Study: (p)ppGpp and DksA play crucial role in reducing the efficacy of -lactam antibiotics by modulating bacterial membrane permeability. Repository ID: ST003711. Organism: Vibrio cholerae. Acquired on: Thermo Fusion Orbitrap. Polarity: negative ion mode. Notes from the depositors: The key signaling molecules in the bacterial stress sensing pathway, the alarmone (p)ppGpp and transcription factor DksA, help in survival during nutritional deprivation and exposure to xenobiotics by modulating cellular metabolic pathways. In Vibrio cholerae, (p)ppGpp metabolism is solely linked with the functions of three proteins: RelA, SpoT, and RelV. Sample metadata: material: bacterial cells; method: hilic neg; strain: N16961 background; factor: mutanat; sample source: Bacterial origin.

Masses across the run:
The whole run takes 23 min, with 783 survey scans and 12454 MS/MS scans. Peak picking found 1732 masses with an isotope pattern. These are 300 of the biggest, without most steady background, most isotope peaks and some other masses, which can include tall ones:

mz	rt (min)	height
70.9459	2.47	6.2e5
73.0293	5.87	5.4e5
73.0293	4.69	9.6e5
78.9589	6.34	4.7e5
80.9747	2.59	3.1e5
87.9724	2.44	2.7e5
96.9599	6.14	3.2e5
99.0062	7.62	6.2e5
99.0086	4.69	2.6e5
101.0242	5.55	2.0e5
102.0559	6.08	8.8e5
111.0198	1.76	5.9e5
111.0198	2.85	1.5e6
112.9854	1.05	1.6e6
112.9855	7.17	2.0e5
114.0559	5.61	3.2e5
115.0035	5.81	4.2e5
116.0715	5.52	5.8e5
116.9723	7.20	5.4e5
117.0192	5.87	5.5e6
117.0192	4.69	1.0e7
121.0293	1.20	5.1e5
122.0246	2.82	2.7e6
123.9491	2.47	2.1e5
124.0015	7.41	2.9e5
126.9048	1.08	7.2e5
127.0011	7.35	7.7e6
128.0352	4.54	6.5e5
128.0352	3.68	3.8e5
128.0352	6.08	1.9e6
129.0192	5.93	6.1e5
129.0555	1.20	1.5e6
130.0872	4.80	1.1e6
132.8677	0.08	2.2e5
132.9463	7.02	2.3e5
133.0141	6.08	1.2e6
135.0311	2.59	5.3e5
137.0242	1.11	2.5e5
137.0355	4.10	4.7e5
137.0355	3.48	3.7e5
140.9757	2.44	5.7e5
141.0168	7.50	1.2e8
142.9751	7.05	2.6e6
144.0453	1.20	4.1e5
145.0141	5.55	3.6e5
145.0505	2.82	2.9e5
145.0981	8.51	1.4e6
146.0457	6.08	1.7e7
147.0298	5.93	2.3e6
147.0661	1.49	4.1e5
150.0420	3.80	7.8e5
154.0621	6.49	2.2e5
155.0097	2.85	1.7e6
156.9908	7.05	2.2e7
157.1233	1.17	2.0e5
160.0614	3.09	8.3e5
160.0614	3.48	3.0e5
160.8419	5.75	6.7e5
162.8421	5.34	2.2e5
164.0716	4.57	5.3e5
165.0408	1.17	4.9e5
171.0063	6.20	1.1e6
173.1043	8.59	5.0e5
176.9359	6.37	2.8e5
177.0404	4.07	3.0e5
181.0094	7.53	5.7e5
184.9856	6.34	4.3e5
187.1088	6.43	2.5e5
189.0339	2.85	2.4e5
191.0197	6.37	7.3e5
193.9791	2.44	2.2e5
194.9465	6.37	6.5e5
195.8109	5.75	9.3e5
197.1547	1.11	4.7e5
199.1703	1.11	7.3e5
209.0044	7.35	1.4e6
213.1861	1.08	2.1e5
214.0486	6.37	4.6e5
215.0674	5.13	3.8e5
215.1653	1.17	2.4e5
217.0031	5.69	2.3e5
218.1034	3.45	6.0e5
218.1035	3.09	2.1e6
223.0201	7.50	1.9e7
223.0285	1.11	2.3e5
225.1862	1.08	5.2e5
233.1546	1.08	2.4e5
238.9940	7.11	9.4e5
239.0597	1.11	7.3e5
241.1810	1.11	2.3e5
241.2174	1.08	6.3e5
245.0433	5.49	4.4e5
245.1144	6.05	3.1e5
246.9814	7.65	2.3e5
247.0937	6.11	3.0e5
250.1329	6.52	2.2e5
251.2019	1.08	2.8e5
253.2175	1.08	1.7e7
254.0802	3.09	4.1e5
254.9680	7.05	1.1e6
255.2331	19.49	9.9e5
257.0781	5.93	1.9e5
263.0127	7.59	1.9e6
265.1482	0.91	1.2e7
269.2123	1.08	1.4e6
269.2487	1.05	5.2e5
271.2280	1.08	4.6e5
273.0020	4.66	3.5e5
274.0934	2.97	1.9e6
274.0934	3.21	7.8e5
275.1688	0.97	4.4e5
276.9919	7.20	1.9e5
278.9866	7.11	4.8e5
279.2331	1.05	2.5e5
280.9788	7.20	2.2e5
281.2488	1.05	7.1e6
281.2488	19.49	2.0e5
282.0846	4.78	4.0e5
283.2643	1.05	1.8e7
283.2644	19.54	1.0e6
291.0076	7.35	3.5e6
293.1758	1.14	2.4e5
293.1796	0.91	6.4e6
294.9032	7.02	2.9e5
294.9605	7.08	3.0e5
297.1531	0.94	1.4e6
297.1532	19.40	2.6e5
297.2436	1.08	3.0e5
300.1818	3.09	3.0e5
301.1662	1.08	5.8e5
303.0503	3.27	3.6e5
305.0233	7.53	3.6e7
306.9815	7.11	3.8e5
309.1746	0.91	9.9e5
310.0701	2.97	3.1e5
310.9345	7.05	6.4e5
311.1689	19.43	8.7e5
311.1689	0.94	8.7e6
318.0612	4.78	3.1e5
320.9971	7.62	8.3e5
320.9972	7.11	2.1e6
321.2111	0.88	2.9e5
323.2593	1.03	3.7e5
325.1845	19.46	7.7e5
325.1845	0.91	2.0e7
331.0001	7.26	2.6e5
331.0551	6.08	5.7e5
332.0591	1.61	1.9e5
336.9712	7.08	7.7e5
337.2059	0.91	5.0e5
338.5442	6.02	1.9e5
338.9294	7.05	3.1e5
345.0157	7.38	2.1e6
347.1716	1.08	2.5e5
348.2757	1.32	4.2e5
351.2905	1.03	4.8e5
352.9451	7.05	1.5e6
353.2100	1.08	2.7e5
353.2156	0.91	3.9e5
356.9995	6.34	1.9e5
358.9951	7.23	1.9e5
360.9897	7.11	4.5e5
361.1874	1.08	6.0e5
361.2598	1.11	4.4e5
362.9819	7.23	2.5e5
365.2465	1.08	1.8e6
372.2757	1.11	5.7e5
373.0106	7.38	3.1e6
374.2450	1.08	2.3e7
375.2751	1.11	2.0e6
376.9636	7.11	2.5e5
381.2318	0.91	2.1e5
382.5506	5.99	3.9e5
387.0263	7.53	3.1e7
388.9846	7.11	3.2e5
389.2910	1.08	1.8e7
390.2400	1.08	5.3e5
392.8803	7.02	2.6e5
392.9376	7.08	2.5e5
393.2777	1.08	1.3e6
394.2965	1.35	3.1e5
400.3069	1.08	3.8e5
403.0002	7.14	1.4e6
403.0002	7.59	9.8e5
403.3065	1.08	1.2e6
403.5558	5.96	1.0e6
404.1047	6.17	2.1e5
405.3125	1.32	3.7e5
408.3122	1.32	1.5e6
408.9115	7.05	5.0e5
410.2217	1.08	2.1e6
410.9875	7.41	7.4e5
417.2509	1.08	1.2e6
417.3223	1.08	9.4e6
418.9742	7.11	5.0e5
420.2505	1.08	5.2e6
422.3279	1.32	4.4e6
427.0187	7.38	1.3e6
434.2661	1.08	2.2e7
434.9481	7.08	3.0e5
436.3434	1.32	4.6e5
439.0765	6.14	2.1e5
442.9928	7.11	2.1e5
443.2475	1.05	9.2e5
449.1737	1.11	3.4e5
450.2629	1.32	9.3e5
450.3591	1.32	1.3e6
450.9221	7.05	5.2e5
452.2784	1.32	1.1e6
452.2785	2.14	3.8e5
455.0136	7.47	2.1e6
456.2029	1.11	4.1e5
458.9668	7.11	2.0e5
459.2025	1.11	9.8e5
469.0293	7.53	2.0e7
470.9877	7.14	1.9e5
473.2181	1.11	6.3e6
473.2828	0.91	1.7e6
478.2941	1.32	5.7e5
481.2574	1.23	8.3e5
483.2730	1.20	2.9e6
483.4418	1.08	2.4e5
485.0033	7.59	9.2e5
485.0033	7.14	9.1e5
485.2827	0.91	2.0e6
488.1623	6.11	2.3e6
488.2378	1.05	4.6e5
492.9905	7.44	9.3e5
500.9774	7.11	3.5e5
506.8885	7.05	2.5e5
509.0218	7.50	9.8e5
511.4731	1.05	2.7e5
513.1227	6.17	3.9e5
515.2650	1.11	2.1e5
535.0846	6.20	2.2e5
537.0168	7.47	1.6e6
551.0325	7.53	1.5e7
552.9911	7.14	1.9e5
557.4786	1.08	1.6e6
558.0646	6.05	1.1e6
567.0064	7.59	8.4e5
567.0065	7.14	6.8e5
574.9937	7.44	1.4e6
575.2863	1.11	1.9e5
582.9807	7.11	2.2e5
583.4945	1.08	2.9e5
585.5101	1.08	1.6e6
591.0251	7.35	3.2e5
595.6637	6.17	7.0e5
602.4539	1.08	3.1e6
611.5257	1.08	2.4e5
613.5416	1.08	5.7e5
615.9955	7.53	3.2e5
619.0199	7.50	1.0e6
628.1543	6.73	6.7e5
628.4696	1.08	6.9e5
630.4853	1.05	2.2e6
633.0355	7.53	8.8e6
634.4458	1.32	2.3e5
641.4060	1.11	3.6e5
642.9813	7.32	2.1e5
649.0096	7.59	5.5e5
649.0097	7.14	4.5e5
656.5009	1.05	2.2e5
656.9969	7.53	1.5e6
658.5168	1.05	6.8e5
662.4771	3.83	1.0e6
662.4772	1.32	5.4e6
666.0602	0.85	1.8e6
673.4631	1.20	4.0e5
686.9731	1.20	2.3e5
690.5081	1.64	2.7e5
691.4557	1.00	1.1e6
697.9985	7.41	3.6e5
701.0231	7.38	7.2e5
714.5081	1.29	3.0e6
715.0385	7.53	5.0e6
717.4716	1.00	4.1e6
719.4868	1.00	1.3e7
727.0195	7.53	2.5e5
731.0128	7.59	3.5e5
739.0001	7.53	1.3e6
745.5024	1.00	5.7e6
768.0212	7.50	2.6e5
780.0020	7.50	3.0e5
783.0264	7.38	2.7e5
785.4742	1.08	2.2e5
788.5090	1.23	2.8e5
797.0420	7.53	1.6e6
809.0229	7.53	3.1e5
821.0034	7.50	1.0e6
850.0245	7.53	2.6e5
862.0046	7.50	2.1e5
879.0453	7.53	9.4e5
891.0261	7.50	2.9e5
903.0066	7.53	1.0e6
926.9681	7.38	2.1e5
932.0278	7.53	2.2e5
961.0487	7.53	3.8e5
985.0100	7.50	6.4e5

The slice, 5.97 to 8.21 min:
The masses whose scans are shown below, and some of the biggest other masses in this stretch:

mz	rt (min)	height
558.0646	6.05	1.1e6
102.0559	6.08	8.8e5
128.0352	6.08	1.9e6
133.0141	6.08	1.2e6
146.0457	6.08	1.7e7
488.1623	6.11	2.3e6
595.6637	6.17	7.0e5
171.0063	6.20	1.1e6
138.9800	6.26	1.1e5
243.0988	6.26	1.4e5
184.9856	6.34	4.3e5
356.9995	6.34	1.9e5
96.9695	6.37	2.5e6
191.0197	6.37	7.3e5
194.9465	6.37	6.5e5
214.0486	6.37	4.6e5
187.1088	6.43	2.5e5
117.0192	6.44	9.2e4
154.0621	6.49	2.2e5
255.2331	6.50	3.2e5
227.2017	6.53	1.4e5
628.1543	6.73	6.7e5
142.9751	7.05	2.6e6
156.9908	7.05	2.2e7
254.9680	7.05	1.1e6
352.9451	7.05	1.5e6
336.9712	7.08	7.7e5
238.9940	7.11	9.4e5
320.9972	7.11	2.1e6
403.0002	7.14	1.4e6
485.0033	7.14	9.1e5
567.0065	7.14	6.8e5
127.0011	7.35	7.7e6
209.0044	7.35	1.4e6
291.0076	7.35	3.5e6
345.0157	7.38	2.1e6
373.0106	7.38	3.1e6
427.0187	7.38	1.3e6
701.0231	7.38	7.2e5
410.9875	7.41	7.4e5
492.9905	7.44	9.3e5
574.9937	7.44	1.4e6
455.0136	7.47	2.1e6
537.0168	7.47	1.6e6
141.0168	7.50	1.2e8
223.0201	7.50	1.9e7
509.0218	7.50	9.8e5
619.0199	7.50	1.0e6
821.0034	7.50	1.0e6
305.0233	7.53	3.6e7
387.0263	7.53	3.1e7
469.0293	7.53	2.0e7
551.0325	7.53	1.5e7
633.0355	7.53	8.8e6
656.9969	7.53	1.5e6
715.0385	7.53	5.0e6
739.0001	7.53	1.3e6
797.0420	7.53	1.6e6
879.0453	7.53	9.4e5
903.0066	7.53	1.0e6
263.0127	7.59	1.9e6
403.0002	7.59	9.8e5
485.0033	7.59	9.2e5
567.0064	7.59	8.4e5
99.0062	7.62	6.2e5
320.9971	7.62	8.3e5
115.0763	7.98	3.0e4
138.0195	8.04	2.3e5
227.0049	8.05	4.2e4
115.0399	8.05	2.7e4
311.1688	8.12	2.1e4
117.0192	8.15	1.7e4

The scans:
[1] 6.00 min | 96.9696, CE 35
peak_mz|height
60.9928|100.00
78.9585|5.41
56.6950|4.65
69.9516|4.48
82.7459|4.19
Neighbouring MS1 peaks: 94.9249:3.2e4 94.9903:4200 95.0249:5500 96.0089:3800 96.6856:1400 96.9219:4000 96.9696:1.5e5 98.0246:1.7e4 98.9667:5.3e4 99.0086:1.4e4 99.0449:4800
Precursor loses HCl to 60.9928. Best ion formula, uncertain: CH2ClO3-. A better scan would help confirm this.
Chance of each structure:
  chloromethanetriol, OC(O)(O)Cl as [M-H]- 0.21
  Carbonic acid, O=C(O)O as [M+Cl]- 0.12
  none of these 0.67

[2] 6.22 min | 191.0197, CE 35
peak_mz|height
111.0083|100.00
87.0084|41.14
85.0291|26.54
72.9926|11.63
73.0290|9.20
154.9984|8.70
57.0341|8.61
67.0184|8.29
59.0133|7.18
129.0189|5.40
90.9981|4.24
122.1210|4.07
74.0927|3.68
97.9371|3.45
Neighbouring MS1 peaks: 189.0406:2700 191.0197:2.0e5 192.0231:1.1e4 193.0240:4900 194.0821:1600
Assigned ions: 111.0083 C5H3O3-, 87.0084 C3H3O3-, 85.0291 C4H5O2-, 67.0184 C4H3O-, 59.0133 C2H3O2-, 57.0341 C3H5O-. Level 2: Citric acid | C6H8O7 | [M-H]- | O=C(O)CC(O)(CC(=O)O)C(=O)O

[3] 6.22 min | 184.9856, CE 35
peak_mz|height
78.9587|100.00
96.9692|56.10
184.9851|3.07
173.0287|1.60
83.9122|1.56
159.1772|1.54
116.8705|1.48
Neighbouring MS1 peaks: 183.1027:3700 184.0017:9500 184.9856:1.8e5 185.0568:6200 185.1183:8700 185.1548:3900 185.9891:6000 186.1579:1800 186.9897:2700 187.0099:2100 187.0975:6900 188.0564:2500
Fragment formulas: 96.9692 H2O4P-, 78.9587 O3P-. The ion is C3H6O7P-.

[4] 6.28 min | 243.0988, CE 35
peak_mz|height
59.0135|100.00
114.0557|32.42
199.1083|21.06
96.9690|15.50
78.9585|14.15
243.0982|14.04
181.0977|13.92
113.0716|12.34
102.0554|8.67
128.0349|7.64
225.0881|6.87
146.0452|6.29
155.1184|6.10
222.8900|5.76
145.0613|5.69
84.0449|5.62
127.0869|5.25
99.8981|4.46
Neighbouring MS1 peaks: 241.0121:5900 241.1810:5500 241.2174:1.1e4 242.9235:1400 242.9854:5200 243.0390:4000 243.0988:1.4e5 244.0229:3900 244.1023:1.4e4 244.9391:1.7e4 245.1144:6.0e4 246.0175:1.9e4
Fragments: 114.0557 C5H8NO2-, 59.0135 C2H3O2-. Ion C10H15N2O5-, likely [M-H]- of C10H16N2O5; structure open. Likely class: Carboxylic acids and derivatives.
Chance of each structure for C10H16N2O5 [M-H]-:
  Prolylglutamic acid, O=C(O)CCC(NC(=O)C1CCCN1)C(=O)O 0.17
  Glu-Pro, NC(CCC(=O)O)C(=O)N1CCCC1C(=O)O 0.04
  none of these 0.79

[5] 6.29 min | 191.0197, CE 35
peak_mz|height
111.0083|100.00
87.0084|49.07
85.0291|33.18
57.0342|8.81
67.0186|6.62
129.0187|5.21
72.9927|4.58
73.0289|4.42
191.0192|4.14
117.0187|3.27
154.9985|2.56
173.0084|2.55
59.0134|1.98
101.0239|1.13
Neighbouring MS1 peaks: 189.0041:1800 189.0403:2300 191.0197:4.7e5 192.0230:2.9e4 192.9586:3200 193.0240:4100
Fragment formulas: 111.0083 C5H3O3-, 87.0084 C3H3O3-. Putatively Citric acid (C6H8O7, [M-H]-): O=C(O)CC(O)(CC(=O)O)C(=O)O

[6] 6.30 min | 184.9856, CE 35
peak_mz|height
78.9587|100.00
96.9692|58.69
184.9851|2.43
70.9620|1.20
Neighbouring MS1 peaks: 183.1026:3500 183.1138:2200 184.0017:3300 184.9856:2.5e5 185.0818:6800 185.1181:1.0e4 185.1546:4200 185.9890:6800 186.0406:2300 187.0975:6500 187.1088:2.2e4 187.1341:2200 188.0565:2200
Assigned ions: 96.9692 H2O4P-, 78.9587 O3P-. The ion is C3H6O7P-.

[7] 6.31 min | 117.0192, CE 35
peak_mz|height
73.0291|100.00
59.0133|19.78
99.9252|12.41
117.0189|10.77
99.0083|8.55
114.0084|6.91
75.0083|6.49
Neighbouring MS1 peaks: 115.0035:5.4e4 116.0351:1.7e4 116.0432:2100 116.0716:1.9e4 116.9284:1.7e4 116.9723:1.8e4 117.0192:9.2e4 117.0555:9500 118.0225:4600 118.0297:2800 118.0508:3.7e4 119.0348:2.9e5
Fragment formulas: 99.0083 C4H3O3-, 73.0291 C3H5O2-, 59.0133 C2H3O2-. The ion is C4H5O4-. Possibly formed in the source.

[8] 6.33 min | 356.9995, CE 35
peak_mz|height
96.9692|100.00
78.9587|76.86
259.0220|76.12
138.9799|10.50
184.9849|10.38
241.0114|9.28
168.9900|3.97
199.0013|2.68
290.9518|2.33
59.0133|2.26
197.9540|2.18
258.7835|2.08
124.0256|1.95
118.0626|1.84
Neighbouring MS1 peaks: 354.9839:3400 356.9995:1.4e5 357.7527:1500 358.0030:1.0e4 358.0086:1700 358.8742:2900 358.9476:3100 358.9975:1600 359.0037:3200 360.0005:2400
Fragment formulas: 259.0220 C6H12O9P-, 168.9900 C3H6O6P-, 138.9799 C2H4O5P-, 96.9692 H2O4P-, 78.9587 O3P-, 59.0133 C2H3O2-. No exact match. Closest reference: Fructose 1,6-biphosphate, O=C(C(O)COP(=O)(O)O)C(O)C(O)COP(=O)(O)O ([M-H]- 338.9888), shifted by +18.0106 (+H2O). (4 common, 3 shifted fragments) Ion formula C6H15O13P2-. Probably water added: a hydrated form, or a less dehydrated ion of the same compound; the site is not known. Treat the relationship as a lead only.

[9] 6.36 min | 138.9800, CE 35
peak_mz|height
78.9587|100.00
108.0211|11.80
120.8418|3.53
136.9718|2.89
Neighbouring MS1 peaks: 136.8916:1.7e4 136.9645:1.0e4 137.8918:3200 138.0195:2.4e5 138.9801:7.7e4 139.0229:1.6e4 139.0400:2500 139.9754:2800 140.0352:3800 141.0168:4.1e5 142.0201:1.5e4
The ion is C2H4O5P-.

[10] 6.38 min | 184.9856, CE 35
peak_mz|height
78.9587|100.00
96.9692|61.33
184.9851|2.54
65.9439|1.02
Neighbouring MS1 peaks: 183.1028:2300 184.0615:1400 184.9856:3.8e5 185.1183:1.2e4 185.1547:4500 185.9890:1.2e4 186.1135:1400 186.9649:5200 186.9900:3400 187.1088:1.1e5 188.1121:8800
The ion is C3H6O7P-.

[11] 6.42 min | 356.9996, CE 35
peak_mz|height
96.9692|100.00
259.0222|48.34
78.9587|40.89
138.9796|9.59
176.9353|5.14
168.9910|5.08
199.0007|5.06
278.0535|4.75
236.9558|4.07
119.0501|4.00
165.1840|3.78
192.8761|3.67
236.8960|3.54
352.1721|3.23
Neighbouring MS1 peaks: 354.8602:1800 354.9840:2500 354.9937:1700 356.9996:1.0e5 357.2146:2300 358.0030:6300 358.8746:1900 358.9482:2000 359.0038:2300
Assigned ions: 259.0222 C6H12O9P-, 96.9692 H2O4P-. The ion is C6H15O13P2-.

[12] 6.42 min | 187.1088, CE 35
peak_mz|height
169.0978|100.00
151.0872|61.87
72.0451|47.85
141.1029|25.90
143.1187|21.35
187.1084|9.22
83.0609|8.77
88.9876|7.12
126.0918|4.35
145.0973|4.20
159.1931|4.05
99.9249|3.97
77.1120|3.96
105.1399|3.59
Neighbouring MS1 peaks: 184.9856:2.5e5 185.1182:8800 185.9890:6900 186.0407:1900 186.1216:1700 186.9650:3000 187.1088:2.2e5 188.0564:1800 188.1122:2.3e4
Peaks explained: 169.0978 C8H13N2O2-, 151.0872 C8H11N2O-, 141.1029 C7H13N2O-, 72.0451 C3H6NO-. The ion is C8H15N2O3-.

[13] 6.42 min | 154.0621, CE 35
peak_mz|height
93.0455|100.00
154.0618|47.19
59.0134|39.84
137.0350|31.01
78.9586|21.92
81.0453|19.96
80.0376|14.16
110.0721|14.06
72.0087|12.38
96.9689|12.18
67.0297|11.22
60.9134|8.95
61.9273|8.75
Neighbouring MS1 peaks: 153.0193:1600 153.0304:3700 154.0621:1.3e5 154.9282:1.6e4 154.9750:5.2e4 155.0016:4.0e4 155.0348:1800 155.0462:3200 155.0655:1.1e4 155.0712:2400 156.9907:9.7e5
Fragments: 137.0350 C6H5N2O2-, 110.0721 C5H8N3-, 93.0455 C5H5N2-, 81.0453 C4H5N2-. C6H9N3O2, [M-H]-: histidine or an isomer (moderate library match). C(c1cnc[nH]1)C(N)C(=O)O

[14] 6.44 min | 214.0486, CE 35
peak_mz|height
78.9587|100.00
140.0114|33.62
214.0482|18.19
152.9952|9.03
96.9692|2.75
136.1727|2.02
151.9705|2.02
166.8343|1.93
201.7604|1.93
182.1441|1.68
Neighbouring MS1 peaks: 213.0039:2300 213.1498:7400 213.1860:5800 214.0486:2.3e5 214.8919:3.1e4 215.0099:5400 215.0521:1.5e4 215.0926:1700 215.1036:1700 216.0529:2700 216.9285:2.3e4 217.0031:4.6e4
Fragment formulas: 152.9952 C3H6O5P-, 140.0114 C2H7NO4P-, 78.9587 O3P-. The ion is C5H13NO6P-.

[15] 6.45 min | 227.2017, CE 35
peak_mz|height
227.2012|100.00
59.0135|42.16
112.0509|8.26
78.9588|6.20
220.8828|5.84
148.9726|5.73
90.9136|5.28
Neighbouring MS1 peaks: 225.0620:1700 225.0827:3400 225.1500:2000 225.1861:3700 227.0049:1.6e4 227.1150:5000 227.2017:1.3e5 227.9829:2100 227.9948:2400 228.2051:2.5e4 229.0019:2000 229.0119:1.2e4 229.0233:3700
Ion C14H27O2-, likely [M-H]- of C14H28O2; structure open.
Chance of each structure for C14H28O2 [M-H]-:
  Dodecyl acetate, CCCCCCCCCCCCOC(C)=O 0.20
  none of these 0.80

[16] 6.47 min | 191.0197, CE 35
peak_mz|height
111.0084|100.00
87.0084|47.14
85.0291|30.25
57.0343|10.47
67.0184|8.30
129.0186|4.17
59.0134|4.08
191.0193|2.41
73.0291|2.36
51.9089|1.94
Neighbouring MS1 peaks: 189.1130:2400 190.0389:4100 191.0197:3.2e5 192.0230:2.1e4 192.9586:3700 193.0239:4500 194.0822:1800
Peaks explained: 111.0084 C5H3O3-, 87.0084 C3H3O3-, 85.0291 C4H5O2-, 57.0343 C3H5O-. Citric acid, C6H8O7, [M-H]-, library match (level 2). SMILES OC(=O)CC(O)(CC(=O)O)C(=O)O

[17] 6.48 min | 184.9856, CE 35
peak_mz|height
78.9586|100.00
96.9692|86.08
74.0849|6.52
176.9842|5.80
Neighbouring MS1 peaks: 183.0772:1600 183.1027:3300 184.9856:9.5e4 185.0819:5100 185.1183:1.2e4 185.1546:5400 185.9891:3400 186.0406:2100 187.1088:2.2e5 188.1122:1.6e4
Peaks explained: 96.9692 H2O4P-, 78.9586 O3P-. The ion is C3H6O7P-.

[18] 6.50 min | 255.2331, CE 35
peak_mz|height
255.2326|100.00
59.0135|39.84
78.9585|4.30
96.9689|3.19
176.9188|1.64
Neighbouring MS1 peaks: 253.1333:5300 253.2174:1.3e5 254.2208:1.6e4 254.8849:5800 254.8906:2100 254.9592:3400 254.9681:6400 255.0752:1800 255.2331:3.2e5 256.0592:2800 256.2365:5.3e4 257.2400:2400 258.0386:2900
Ion C16H31O2-, likely [M-H]- of C16H32O2; structure open.
Chance of each structure for C16H32O2 [M-H]-:
  Palmitic acid, CCCCCCCCCCCCCCCC(=O)O 0.45
  Tetradecyl acetate, CCCCCCCCCCCCCCOC(C)=O 0.05
  3,13-dimethyltetradecanoic acid, CC(C)CCCCCCCCCC(C)CC(=O)O 0.04
  none of these 0.46

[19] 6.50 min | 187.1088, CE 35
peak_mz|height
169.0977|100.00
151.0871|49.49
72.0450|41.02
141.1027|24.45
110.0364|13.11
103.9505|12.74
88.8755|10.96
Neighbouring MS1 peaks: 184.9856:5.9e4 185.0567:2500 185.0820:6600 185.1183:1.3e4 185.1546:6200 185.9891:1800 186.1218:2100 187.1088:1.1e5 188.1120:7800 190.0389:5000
The ion is C8H15N2O3-.

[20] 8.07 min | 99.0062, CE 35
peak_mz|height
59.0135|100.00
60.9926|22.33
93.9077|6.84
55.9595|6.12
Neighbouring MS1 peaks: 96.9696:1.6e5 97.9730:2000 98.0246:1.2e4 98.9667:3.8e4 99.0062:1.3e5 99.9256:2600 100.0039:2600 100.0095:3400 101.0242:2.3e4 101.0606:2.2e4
Probably not a sample metabolite as such: salt cluster ion, C2H4O3Na-. A better scan would help confirm this.

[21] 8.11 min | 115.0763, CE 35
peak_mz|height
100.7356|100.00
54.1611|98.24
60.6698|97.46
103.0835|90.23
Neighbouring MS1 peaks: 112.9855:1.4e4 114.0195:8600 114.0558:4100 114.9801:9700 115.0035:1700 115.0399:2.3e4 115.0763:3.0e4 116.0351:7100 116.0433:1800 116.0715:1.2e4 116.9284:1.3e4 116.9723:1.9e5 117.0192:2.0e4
Best ion formula, uncertain: C6H11O2-. A better scan would help confirm this. Some main peaks are unassigned, so the spectrum may be mixed. The spectrum may be mixed.

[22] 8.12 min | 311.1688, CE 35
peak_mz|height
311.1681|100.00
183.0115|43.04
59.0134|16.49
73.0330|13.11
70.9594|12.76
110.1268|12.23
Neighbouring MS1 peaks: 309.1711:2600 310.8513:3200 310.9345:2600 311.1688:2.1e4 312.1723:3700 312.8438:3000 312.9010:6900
Fragments: 183.0115 C8H7O3S-, 59.0134 C2H3O2-. Best ion formula, uncertain: C17H27O3S-.

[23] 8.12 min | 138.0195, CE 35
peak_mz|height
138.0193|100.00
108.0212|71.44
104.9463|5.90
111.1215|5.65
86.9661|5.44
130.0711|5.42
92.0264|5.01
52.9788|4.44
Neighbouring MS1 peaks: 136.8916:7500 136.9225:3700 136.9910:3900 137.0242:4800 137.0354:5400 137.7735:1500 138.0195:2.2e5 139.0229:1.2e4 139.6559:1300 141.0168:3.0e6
Tentatively 4-Nitrophenol, O=[N+]([O-])c1ccc(O)cc1 (C6H5NO3, [M-H]-).

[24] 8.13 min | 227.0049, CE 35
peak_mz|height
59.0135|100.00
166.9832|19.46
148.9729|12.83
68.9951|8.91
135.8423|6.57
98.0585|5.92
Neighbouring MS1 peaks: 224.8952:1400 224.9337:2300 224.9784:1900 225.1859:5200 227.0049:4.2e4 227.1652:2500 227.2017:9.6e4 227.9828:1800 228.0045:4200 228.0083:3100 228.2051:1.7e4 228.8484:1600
Unassigned. The spectrum may be mixed.

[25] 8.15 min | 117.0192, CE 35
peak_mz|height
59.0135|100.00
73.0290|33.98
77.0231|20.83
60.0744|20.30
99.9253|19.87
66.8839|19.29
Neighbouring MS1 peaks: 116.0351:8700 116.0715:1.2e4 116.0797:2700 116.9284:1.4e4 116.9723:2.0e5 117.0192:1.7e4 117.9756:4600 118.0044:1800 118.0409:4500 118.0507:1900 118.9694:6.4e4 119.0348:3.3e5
Precursor loses CO2 to 73.0290. The ion is C4H5O4-. A better scan would help confirm this. The spectrum may be mixed.

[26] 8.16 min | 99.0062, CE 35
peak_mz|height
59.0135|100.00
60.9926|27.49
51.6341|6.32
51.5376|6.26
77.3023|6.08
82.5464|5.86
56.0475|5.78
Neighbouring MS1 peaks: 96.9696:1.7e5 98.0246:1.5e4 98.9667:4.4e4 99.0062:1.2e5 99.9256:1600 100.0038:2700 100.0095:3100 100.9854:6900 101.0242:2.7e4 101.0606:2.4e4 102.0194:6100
Probably not a sample metabolite as such: salt cluster ion, C2H4O3Na-. A better scan would help confirm this.

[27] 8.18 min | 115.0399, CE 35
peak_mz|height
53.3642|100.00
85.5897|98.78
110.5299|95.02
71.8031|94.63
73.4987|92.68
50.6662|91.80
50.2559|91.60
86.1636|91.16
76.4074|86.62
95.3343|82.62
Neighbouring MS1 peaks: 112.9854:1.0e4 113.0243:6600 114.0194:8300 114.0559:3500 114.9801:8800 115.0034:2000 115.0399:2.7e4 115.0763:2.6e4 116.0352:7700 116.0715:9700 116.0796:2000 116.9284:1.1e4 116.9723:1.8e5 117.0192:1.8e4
Best ion formula, uncertain: C5H7O3-. A better scan would help confirm this. Some main peaks are unassigned, so the spectrum may be mixed. The spectrum may be mixed.

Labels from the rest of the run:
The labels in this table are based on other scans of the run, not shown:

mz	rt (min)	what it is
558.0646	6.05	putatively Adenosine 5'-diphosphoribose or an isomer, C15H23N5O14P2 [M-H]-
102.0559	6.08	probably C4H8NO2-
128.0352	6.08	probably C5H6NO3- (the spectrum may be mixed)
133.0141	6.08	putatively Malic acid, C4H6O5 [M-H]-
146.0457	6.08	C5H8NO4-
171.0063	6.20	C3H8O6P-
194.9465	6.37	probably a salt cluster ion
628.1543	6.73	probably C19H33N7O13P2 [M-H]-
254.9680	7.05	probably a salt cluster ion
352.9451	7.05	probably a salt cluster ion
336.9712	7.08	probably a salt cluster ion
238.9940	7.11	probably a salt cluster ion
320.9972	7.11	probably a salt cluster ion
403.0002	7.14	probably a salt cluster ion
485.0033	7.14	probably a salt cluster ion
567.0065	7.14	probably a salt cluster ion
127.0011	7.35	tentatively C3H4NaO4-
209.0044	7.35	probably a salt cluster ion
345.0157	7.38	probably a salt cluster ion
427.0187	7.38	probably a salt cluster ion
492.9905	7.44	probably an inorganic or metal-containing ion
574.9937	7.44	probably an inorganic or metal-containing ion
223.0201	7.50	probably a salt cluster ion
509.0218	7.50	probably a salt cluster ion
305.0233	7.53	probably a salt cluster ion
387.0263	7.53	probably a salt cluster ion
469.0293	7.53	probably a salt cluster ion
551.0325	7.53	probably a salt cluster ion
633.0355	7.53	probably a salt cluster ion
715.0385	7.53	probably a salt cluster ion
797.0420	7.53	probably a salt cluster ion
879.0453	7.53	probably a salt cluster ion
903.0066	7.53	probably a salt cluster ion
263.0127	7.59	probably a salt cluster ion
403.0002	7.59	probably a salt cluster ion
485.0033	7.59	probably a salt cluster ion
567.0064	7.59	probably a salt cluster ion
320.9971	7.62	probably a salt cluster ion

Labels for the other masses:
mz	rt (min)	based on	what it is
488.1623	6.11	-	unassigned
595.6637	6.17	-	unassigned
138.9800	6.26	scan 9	C2H4O5P-
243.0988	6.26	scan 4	probably C10H16N2O5 [M-H]-
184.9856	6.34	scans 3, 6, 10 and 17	C3H6O7P-
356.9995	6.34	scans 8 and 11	C6H15O13P2-
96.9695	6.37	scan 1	tentatively CH2ClO3-
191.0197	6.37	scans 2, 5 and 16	putatively Citric acid, C6H8O7 [M-H]-
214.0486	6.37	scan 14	C5H13NO6P-
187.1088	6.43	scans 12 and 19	C8H15N2O3-
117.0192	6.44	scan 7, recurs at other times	C4H5O4- (perhaps background, or a peak's tail)
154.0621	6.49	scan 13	tentatively histidine or an isomer, C6H9N3O2 [M-H]-
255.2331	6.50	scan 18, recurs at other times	probably C16H32O2 [M-H]- (perhaps background, or a peak's tail)
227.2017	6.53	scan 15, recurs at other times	probably C14H28O2 [M-H]- (perhaps background, or a peak's tail)
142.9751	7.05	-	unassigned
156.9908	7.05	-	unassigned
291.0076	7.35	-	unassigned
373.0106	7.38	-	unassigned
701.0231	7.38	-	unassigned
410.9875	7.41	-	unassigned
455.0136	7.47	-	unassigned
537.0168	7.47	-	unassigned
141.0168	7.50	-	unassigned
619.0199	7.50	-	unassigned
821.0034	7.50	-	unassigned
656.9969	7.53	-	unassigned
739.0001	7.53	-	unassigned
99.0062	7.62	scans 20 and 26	probably a salt cluster ion
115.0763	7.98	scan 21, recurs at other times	tentatively C6H11O2- (the spectrum may be mixed) (perhaps background, or a peak's tail)
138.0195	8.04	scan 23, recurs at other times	tentatively 4-Nitrophenol, C6H5NO3 [M-H]-, usually a lab contaminant (perhaps background, or a peak's tail)
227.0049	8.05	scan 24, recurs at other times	unassigned (perhaps background, or a peak's tail)
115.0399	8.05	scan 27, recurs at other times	tentatively C5H7O3- (the spectrum may be mixed) (perhaps background, or a peak's tail)
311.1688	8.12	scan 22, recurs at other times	tentatively C17H27O3S- (perhaps background, or a peak's tail)
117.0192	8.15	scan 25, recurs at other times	probably C4H5O4- (the spectrum may be mixed) (perhaps background, or a peak's tail)